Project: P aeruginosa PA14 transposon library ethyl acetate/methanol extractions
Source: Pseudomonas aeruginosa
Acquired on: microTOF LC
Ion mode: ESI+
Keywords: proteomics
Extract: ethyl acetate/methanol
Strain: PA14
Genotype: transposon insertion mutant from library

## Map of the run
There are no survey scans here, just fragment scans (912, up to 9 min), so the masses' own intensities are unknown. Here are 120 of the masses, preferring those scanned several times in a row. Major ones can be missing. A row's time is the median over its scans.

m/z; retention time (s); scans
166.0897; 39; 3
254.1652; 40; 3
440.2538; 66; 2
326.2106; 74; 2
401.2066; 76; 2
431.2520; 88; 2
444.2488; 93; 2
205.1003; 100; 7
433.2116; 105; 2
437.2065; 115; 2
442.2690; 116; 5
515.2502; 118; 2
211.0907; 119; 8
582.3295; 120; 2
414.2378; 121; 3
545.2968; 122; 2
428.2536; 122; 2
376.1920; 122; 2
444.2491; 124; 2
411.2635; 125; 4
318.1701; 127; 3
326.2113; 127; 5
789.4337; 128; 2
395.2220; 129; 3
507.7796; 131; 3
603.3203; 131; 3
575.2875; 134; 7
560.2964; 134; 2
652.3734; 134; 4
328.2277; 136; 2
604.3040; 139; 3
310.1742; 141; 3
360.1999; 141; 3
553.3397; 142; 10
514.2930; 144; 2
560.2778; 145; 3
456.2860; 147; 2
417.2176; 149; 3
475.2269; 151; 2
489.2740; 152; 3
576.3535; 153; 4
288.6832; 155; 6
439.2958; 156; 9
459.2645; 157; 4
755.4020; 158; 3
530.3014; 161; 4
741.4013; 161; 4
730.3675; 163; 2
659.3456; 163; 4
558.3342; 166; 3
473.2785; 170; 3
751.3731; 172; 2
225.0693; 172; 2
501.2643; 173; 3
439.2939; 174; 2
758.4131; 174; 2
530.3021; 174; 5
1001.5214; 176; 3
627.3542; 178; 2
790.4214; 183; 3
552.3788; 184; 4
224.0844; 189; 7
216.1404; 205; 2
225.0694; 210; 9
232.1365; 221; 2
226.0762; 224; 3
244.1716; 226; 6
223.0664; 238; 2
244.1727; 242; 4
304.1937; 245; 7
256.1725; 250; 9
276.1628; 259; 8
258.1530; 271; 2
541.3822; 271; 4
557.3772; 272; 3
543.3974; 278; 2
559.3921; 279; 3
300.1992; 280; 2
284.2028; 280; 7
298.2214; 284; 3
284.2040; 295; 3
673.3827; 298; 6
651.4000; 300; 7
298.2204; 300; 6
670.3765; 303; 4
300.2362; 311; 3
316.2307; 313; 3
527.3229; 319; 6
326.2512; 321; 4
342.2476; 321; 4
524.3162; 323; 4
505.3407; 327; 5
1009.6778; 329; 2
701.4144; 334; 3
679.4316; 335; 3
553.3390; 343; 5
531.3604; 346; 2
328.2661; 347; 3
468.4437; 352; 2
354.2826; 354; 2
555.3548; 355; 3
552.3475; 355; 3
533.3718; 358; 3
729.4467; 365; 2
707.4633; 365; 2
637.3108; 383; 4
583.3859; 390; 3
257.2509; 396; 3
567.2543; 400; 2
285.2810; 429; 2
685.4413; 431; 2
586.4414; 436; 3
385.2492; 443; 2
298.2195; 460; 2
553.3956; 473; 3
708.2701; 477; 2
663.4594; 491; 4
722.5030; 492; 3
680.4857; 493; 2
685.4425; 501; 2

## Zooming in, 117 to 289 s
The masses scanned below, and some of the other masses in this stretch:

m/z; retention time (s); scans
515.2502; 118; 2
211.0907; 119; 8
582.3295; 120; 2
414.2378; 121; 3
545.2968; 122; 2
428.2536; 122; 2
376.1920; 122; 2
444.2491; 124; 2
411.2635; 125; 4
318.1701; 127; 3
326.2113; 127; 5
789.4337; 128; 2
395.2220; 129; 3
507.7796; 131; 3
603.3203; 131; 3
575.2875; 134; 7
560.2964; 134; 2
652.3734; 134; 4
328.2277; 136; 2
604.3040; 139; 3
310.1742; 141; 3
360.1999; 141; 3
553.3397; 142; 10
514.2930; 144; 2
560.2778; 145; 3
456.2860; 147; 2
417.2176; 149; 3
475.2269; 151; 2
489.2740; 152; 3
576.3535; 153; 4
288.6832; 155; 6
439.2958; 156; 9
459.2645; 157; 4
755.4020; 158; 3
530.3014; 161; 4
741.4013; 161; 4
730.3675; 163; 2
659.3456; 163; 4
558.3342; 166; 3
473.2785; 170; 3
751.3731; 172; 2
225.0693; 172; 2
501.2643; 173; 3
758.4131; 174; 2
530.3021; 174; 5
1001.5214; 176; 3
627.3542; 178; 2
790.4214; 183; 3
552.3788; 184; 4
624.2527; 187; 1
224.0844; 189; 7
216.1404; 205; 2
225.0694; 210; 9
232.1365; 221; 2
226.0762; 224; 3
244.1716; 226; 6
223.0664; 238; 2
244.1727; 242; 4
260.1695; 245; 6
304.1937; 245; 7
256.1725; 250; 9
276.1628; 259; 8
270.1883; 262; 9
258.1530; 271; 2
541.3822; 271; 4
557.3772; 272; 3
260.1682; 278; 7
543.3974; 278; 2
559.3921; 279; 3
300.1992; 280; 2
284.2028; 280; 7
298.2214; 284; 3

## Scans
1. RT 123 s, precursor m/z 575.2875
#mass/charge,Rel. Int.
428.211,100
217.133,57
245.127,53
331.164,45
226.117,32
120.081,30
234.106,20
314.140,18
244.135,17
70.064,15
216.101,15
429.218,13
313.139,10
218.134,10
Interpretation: Tentatively NC(=O)CCC(NC(=O)C1CCCN1C(=O)C1CCCN1C(=O)C(N)Cc1ccccc1)C(=O)NC(CO)C(=O)O or a related isomer (C27H38N6O8, [M+H]+). Likely class: Polypeptides. A better scan would help confirm this.
Peaks: 244.135: C15H18NO2+; 234.106: C8H16N3O5+; 217.133: C13H17N2O+; 216.101: C13H14NO2+; 120.081: C8H10N+; 70.064: C4H8N+

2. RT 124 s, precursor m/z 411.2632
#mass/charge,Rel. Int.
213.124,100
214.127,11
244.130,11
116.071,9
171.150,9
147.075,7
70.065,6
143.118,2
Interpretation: Likely CC(C)C(N)C(=O)NC(C(=O)N1CCCC1C(=O)N1CCCC1C(=O)O)C(C)C or a close isomer (C20H34N4O5, [M+H]+). Likely class: Polypeptides.
Peaks: 244.130: C10H18N3O4+; 213.124: C10H17N2O3+; 171.150: C9H19N2O+; 147.075: C5H11N2O3+; 116.071: C5H10NO2+; 70.065: C4H8N+

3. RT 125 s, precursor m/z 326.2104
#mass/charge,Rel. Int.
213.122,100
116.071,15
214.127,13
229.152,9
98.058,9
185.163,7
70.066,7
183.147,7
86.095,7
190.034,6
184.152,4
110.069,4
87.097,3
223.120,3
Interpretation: Best ion formula, uncertain: C16H28N3O4+. A better scan would help confirm this.
Candidates for C16H27N3O4 [M+H]+, with the chance of each: Ile-Pro-Pro, CCC(C)C(N)C(=O)N1CCCC1C(=O)N1CCCC1C(=O)O (25%); Leu-Pro-Pro, CC(C)CC(N)C(=O)N1CCCC1C(=O)N1CCCC1C(=O)O (23%); something else (52%)
Peaks: 229.152: C11H21N2O3+ (loss of C5H7NO); 213.122: C10H17N2O3+; 185.163: C10H21N2O+; 183.147: C10H19N2O+; 116.071: C5H10NO2+; 98.058: C5H8NO+; 86.095: C5H12N+; 70.066: C4H8N+

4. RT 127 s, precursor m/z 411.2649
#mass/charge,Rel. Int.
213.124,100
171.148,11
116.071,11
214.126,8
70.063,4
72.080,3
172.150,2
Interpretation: Likely CC(C)C(N)C(=O)NC(C(=O)N1CCCC1C(=O)N1CCCC1C(=O)O)C(C)C or a close isomer (C20H34N4O5, [M+H]+). Likely class: Polypeptides.
Peaks: 213.124: C10H17N2O3+; 171.148: C9H19N2O+; 116.071: C5H10NO2+

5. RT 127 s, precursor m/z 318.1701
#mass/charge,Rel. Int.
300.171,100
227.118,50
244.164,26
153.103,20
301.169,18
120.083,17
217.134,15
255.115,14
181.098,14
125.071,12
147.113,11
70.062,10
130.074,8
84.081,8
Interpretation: Best ion formula, uncertain: C18H24NO4+. A better scan would help confirm this. Much of the strong signal is not assigned to this ion.

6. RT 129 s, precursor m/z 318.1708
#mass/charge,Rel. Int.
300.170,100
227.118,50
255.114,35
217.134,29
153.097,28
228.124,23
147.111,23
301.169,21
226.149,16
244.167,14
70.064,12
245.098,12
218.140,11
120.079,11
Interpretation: Best ion formula, uncertain: C18H24NO4+. A better scan would help confirm this. Much of the strong signal is not assigned to this ion.

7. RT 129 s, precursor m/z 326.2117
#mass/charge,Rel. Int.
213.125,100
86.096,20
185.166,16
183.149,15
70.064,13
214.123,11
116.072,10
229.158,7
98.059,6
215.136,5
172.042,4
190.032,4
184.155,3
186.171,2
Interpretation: Best ion formula, uncertain: C16H28N3O4+. A better scan would help confirm this.
Candidates for C16H27N3O4 [M+H]+, with the chance of each: Ile-Pro-Pro, CCC(C)C(N)C(=O)N1CCCC1C(=O)N1CCCC1C(=O)O (19%); Leu-Pro-Pro, CC(C)CC(N)C(=O)N1CCCC1C(=O)N1CCCC1C(=O)O (18%); something else (63%)
Peaks: 214.123: C14H16NO+; 185.166: C10H21N2O+; 183.149: C10H19N2O+; 116.072: C5H10NO2+; 98.059: C5H8NO+; 86.096: C5H12N+; 70.064: C4H8N+

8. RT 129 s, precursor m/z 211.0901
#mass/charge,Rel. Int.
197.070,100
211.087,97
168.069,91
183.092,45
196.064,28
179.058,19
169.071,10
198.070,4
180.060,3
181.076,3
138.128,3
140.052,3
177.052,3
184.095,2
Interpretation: [M+H]+ of C13H10N2O; best candidate, uncertain: Pyocyanin, C[n+]1c2ccccc2nc2c([O-])cccc21. Likely class: Diazanaphthalenes.
Candidates, with the chance of each: Pyocyanin, C[n+]1c2ccccc2nc2c([O-])cccc21 as [M+H]+ (52%); C[n+]1c2ccccc2nc2cc(O)ccc21 as [M]+ (5%); something else (43%)
Peaks: 211.087: precursor; 197.070: C12H9N2O+ (loss of CH2); 183.092: C12H11N2+ (loss of CO); 179.058: C12H7N2+ (loss of CH4O)

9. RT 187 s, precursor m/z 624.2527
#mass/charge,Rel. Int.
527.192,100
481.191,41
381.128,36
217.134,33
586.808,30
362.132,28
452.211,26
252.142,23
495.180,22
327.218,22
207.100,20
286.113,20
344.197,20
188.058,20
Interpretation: Likely formula C29H39N5O7S ([M+Na]+, ion C29H39N5NaO7S+). This ion alone may not settle the call.

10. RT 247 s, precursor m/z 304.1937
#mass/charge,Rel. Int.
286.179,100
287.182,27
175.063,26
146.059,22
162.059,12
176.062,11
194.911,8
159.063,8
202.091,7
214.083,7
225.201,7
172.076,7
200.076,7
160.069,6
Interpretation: Best ion formula, uncertain: C18H26NO3+. A better scan would help confirm this.
Peaks: 286.179: C18H24NO2+ (loss of H2O); 172.076: C11H10NO+; 146.059: C9H8NO+

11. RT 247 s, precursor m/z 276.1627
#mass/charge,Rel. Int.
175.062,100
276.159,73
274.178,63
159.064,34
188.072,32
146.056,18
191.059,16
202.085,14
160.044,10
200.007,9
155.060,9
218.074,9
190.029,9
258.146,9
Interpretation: Likely formula C16H21NO3 ([M+H]+, ion C16H22NO3+). A better scan would help confirm this.
Candidates, with the chance of each: 2-heptyl-1,3-dihydroxyquinolin-4-one, CCCCCCCc1c(O)c(=O)c2ccccc2n1O as [M+H]+ (11%); 1-hydroxy-2-(7-hydroxyheptyl)quinolin-1-ium-4-ol, OCCCCCCCc1cc(O)c2ccccc2[n+]1O as [M+H]+ (9%); 3-hydroxy-2-(7-hydroxyheptyl)-1H-quinolin-4-one, OCCCCCCCc1nc2ccccc2c(O)c1O as [M+H]+ (in silico) (9%); something else (71%)
Peaks: 276.159: precursor; 202.085: C12H12NO2+ (loss of C4H10O); 188.072: C11H10NO2+ (loss of C5H12O)

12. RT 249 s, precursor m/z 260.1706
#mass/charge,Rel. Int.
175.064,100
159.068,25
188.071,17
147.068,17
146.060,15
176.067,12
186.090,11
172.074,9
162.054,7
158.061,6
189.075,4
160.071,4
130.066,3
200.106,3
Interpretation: Probably not a sample metabolite as such: calcium adduct ion, CaC15H26N+. A better scan would help confirm this.

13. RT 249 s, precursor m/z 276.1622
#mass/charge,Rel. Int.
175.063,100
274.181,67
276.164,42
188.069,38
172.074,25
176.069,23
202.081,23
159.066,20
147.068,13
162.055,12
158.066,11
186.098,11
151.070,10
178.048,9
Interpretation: Likely formula C16H21NO3 ([M+H]+, ion C16H22NO3+). A better scan would help confirm this.
Candidates, with the chance of each: 2-heptyl-1,3-dihydroxyquinolin-4-one, CCCCCCCc1c(O)c(=O)c2ccccc2n1O as [M+H]+ (11%); 1-hydroxy-2-(7-hydroxyheptyl)quinolin-1-ium-4-ol, OCCCCCCCc1cc(O)c2ccccc2[n+]1O as [M+H]+ (9%); 3-hydroxy-2-(7-hydroxyheptyl)-1H-quinolin-4-one, OCCCCCCCc1nc2ccccc2c(O)c1O as [M+H]+ (in silico) (9%); something else (71%)
Peaks: 188.069: C11H10NO2+ (loss of C5H12O); 178.048: C9H8NO3+ (loss of C7H14); 172.074: C11H10NO+; 162.055: C9H8NO2+

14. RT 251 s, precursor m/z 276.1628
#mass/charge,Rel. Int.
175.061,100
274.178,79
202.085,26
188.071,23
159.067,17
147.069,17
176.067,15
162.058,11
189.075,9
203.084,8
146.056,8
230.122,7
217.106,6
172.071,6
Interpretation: Best ion formula, uncertain: C16H22NO3+. A better scan would help confirm this.
Candidates, with the chance of each: 2-heptyl-1,3-dihydroxyquinolin-4-one, CCCCCCCc1c(O)c(=O)c2ccccc2n1O as [M+H]+ (10%); 1-hydroxy-2-(7-hydroxyheptyl)quinolin-1-ium-4-ol, OCCCCCCCc1cc(O)c2ccccc2[n+]1O as [M+H]+ (8%); 3-hydroxy-2-(7-hydroxyheptyl)-1H-quinolin-4-one, OCCCCCCCc1nc2ccccc2c(O)c1O as [M+H]+ (in silico) (8%); something else (74%)
Peaks: 202.085: C12H12NO2+ (loss of C4H10O); 188.071: C11H10NO2+ (loss of C5H12O)

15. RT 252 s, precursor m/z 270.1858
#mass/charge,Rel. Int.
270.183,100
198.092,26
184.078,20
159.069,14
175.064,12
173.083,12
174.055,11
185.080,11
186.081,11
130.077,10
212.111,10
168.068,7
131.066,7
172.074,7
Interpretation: Likely formula C18H23NO ([M+H]+, ion C18H24NO+).

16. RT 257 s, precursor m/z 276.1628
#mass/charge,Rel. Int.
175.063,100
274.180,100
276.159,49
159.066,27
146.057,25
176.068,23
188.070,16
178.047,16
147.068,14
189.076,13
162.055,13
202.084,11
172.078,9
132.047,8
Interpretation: Likely formula C16H21NO3 ([M+H]+, ion C16H22NO3+). A better scan would help confirm this.
Candidates, with the chance of each: 2-heptyl-1,3-dihydroxyquinolin-4-one, CCCCCCCc1c(O)c(=O)c2ccccc2n1O as [M+H]+ (10%); 1-hydroxy-2-(7-hydroxyheptyl)quinolin-1-ium-4-ol, OCCCCCCCc1cc(O)c2ccccc2[n+]1O as [M+H]+ (8%); 3-hydroxy-2-(7-hydroxyheptyl)-1H-quinolin-4-one, OCCCCCCCc1nc2ccccc2c(O)c1O as [M+H]+ (in silico) (8%); something else (74%)
Peaks: 276.159: precursor; 202.084: C12H12NO2+ (loss of C4H10O); 188.070: C11H10NO2+ (loss of C5H12O); 162.055: C9H8NO2+

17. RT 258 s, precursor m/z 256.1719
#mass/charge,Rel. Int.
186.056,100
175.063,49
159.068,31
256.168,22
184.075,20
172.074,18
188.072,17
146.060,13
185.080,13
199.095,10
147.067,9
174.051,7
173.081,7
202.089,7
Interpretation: Best ion formula, uncertain: C17H22NO+. Much of the strong signal is not assigned to this ion.

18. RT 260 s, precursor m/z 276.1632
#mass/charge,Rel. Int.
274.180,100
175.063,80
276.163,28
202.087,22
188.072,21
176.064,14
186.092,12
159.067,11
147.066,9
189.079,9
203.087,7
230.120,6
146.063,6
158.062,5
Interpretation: Best ion formula, uncertain: C16H22NO3+. A better scan would help confirm this.
Candidates, with the chance of each: 2-heptyl-1,3-dihydroxyquinolin-4-one, CCCCCCCc1c(O)c(=O)c2ccccc2n1O as [M+H]+ (10%); 1-hydroxy-2-(7-hydroxyheptyl)quinolin-1-ium-4-ol, OCCCCCCCc1cc(O)c2ccccc2[n+]1O as [M+H]+ (8%); 3-hydroxy-2-(7-hydroxyheptyl)-1H-quinolin-4-one, OCCCCCCCc1nc2ccccc2c(O)c1O as [M+H]+ (in silico) (8%); something else (74%)
Peaks: 230.120: C14H16NO2+ (loss of C2H6O); 202.087: C12H12NO2+ (loss of C4H10O); 188.072: C11H10NO2+ (loss of C5H12O); 186.092: C12H12NO+ (loss of C4H10O2)

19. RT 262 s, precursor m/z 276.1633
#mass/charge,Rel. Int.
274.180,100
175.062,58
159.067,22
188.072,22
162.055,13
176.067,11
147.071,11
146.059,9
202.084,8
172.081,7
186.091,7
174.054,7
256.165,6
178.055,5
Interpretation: Best ion formula, uncertain: C16H22NO3+. A better scan would help confirm this.

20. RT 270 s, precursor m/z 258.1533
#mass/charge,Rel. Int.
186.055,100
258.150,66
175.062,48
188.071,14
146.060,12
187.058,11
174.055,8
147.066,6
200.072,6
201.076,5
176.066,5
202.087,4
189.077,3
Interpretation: Probably not a sample metabolite as such: calcium adduct ion, CaC13H25NNa+.

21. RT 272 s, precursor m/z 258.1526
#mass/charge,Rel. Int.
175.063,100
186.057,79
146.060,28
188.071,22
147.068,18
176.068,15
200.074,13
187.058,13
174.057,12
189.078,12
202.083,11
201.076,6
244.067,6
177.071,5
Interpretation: Probably not a sample metabolite as such: calcium adduct ion, CaC13H25NNa+.

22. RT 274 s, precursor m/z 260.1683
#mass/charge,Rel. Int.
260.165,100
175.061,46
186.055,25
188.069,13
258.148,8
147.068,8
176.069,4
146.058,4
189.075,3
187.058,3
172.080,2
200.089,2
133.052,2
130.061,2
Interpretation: Likely formula C16H21NO2 ([M+H]+, ion C16H22NO2+).
Candidates for C16H21NO2 [M+H]+, with the chance of each: 2-heptyl-3-hydroxy-4(1H)-Quinolone, CCCCCCCc1nc2ccccc2c(O)c1O (38%); something else (62%)
Peaks: 260.165: precursor; 188.069: C11H10NO2+ (loss of C5H12); 176.069: C10H10NO2+ (loss of C6H12)

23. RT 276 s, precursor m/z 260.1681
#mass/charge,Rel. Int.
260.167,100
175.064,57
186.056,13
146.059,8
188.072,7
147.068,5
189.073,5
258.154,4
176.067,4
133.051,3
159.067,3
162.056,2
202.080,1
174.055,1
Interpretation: [M+H]+ of C16H21NO2; best candidate, uncertain: 2-heptyl-3-hydroxy-4(1H)-Quinolone, CCCCCCCc1nc2ccccc2c(O)c1O.
Candidates for C16H21NO2 [M+H]+, with the chance of each: 2-heptyl-3-hydroxy-4(1H)-Quinolone, CCCCCCCc1nc2ccccc2c(O)c1O (53%); something else (47%)
Peaks: 260.167: precursor; 188.072: C11H10NO2+ (loss of C5H12); 146.059: C9H8NO+

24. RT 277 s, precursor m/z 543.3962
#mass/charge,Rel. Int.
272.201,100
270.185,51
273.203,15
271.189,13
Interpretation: Best ion formula, uncertain: C36H51N2O2+.
Peaks: 272.201: C18H26NO+; 270.185: C18H24NO+

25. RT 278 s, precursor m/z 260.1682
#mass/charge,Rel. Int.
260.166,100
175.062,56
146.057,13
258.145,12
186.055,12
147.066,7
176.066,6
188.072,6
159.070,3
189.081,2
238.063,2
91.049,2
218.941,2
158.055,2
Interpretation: Likely formula C16H21NO2 ([M+H]+, ion C16H22NO2+).
Candidates for C16H21NO2 [M+H]+, with the chance of each: 2-heptyl-3-hydroxy-4(1H)-Quinolone, CCCCCCCc1nc2ccccc2c(O)c1O (25%); something else (75%)
Peaks: 260.166: precursor; 188.072: C11H10NO2+ (loss of C5H12)

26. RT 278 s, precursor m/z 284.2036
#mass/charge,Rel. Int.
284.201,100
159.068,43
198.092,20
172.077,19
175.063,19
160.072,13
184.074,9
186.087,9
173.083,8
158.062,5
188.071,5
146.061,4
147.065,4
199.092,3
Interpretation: Likely formula C19H25NO ([M+H]+, ion C19H26NO+). Likely class: Quinolines and derivatives.
Candidates for C19H25NO [M+H]+, with the chance of each: CCCCCCCCC=Cc1cc(=O)c2ccccc2[nH]1 (in silico) (15%); 3-methyl-2-[(E)-non-1-enyl]-1H-quinolin-4-one, CCCCCCCC=Cc1[nH]c2ccccc2c(=O)c1C (3%); something else (82%)
Peaks: 284.201: precursor; 198.092: C13H12NO+ (loss of C6H14); 172.077: C11H10NO+; 158.062: C10H8NO+; 146.061: C9H8NO+

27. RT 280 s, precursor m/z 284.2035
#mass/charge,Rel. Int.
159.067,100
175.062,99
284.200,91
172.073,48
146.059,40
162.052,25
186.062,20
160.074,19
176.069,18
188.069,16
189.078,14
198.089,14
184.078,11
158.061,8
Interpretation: The ion is C19H26NO+. Much of the strong signal is not assigned to this ion.

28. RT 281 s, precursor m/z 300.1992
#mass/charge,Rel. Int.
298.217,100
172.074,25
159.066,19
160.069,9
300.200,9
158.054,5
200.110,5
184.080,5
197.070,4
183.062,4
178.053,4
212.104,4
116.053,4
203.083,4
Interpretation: Probably not a sample metabolite as such: calcium adduct ion, CaC18H30N+.

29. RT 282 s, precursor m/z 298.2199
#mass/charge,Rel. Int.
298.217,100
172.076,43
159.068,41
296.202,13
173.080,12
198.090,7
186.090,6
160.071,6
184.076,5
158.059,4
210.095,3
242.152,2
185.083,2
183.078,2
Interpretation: Tentatively CCCCCCCCC=CCc1cc(=O)c2ccccc2[nH]1 or a related isomer (C20H27NO, [M+H]+). Likely class: Quinolines and derivatives.
Peaks: 298.217: precursor; 242.152: C16H20NO+ (loss of C4H8); 198.090: C13H12NO+; 186.090: C12H12NO+; 184.076: C12H10NO+; 172.076: C11H10NO+; 158.059: C10H8NO+

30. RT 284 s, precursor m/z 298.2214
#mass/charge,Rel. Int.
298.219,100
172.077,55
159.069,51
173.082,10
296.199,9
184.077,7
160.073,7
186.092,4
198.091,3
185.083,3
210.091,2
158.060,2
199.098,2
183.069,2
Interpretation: Tentatively CCCCCCCCC=CCc1cc(=O)c2ccccc2[nH]1 or a related isomer (C20H27NO, [M+H]+). Likely class: Quinolines and derivatives.
Peaks: 298.219: precursor; 198.091: C13H12NO+; 186.092: C12H12NO+; 184.077: C12H10NO+; 172.077: C11H10NO+

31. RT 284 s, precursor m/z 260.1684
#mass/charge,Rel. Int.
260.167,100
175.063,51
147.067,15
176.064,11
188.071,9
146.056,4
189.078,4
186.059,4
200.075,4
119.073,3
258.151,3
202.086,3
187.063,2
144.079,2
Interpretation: Likely formula C16H21NO2 ([M+H]+, ion C16H22NO2+).
Candidates for C16H21NO2 [M+H]+, with the chance of each: 2-heptyl-3-hydroxy-4(1H)-Quinolone, CCCCCCCc1nc2ccccc2c(O)c1O (25%); something else (75%)
Peaks: 260.167: precursor; 202.086: C12H12NO2+ (loss of C4H10); 188.071: C11H10NO2+ (loss of C5H12)

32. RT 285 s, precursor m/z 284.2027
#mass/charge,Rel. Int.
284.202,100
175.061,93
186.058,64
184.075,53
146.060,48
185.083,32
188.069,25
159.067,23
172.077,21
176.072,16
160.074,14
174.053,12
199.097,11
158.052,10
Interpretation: Probably not a sample metabolite as such: calcium adduct ion, CaC13H30N3O+.

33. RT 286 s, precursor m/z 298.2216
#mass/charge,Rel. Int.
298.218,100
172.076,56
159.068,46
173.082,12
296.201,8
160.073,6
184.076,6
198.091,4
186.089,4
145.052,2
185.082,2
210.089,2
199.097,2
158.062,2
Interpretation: Tentatively CCCCCCCCC=CCc1cc(=O)c2ccccc2[nH]1 or a related isomer (C20H27NO, [M+H]+). Likely class: Quinolines and derivatives.
Peaks: 298.218: precursor; 198.091: C13H12NO+; 186.089: C12H12NO+; 184.076: C12H10NO+; 172.076: C11H10NO+

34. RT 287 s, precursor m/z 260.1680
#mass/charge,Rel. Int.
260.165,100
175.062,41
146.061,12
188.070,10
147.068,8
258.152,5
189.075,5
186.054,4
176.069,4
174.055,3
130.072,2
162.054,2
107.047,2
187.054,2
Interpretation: Likely formula C16H21NO2 ([M+H]+, ion C16H22NO2+).
Candidates for C16H21NO2 [M+H]+, with the chance of each: 2-heptyl-3-hydroxy-4(1H)-Quinolone, CCCCCCCc1nc2ccccc2c(O)c1O (24%); something else (76%)
Peaks: 260.165: precursor; 188.070: C11H10NO2+ (loss of C5H12); 176.069: C10H10NO2+ (loss of C6H12); 174.055: C10H8NO2+ (loss of C6H14); 162.054: C9H8NO2+ (loss of C7H14); 146.061: C9H8NO+; 107.047: C7H7O+

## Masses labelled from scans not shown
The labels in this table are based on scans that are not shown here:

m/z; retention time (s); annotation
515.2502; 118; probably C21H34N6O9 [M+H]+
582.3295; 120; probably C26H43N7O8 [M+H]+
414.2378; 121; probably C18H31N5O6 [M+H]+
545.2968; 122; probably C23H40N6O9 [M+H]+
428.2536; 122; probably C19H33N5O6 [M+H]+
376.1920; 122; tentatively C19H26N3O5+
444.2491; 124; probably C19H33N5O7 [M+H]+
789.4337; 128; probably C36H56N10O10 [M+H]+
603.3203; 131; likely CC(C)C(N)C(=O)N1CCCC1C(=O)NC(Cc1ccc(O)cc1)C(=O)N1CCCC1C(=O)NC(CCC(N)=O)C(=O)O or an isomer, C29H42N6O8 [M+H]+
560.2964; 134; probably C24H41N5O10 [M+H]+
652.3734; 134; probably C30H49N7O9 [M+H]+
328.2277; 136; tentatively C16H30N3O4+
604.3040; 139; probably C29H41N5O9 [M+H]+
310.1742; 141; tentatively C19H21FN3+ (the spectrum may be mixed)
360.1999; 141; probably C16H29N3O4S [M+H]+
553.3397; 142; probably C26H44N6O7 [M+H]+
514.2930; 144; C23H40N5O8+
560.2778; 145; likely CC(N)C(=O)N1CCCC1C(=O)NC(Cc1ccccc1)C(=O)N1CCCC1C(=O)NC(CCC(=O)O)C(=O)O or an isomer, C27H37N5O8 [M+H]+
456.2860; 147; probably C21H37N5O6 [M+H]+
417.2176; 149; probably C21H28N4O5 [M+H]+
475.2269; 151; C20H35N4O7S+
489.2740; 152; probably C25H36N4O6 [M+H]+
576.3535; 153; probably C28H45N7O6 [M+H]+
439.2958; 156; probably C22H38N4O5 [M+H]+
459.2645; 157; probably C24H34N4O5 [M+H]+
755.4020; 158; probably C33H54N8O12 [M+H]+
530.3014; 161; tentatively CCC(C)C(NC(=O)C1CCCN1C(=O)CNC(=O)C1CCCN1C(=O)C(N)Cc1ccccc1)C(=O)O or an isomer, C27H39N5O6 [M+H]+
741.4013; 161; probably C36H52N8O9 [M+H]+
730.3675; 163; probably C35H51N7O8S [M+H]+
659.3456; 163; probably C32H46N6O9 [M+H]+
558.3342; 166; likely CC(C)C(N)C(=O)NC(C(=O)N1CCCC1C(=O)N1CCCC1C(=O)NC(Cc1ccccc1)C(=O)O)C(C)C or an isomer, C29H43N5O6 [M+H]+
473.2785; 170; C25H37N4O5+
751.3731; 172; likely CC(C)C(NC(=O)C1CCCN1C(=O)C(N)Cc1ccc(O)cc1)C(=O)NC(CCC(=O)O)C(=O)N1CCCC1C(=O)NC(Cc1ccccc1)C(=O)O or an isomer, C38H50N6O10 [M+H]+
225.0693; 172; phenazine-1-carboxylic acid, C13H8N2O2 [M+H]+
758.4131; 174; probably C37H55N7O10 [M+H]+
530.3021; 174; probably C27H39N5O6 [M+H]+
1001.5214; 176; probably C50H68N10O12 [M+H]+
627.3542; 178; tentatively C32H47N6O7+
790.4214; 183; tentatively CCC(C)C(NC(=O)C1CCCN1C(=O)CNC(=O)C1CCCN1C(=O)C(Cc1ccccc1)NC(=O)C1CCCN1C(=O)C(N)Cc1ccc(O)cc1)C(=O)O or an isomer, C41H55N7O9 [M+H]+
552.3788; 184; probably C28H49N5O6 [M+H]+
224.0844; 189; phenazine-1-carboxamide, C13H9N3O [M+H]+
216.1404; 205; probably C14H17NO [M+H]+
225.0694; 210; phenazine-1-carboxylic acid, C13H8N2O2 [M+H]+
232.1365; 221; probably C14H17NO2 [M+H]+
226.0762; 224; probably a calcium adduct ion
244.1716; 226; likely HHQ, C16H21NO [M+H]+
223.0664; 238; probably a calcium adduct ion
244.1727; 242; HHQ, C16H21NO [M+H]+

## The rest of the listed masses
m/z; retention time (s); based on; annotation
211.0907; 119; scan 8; tentatively Pyocyanin, C13H10N2O [M+H]+
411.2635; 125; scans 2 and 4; likely CC(C)C(N)C(=O)NC(C(=O)N1CCCC1C(=O)N1CCCC1C(=O)O)C(C)C or an isomer, C20H34N4O5 [M+H]+
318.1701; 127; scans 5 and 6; tentatively C18H24NO4+ (the spectrum may be mixed)
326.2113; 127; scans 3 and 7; tentatively C16H28N3O4+
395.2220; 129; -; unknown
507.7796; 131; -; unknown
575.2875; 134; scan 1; tentatively NC(=O)CCC(NC(=O)C1CCCN1C(=O)C1CCCN1C(=O)C(N)Cc1ccccc1)C(=O)NC(CO)C(=O)O or an isomer, C27H38N6O8 [M+H]+
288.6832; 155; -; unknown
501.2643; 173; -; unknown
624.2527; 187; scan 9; probably C29H39N5O7S [M+Na]+
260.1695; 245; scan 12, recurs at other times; probably a calcium adduct ion (perhaps background, or a peak's tail)
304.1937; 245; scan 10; tentatively C18H26NO3+
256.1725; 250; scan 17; tentatively C17H22NO+ (the spectrum may be mixed)
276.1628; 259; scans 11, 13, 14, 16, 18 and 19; probably C16H21NO3 [M+H]+
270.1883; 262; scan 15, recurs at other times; probably C18H23NO [M+H]+ (perhaps background, or a peak's tail)
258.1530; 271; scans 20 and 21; probably a calcium adduct ion
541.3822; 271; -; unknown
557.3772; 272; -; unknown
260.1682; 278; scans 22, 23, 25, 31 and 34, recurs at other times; tentatively 2-heptyl-3-hydroxy-4(1H)-Quinolone, C16H21NO2 [M+H]+ (perhaps background, or a peak's tail)
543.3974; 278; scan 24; tentatively C36H51N2O2+
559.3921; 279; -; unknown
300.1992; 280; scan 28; probably a calcium adduct ion
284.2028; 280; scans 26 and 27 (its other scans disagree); probably C19H25NO [M+H]+
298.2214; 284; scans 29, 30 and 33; tentatively CCCCCCCCC=CCc1cc(=O)c2ccccc2[nH]1 or an isomer, C20H27NO [M+H]+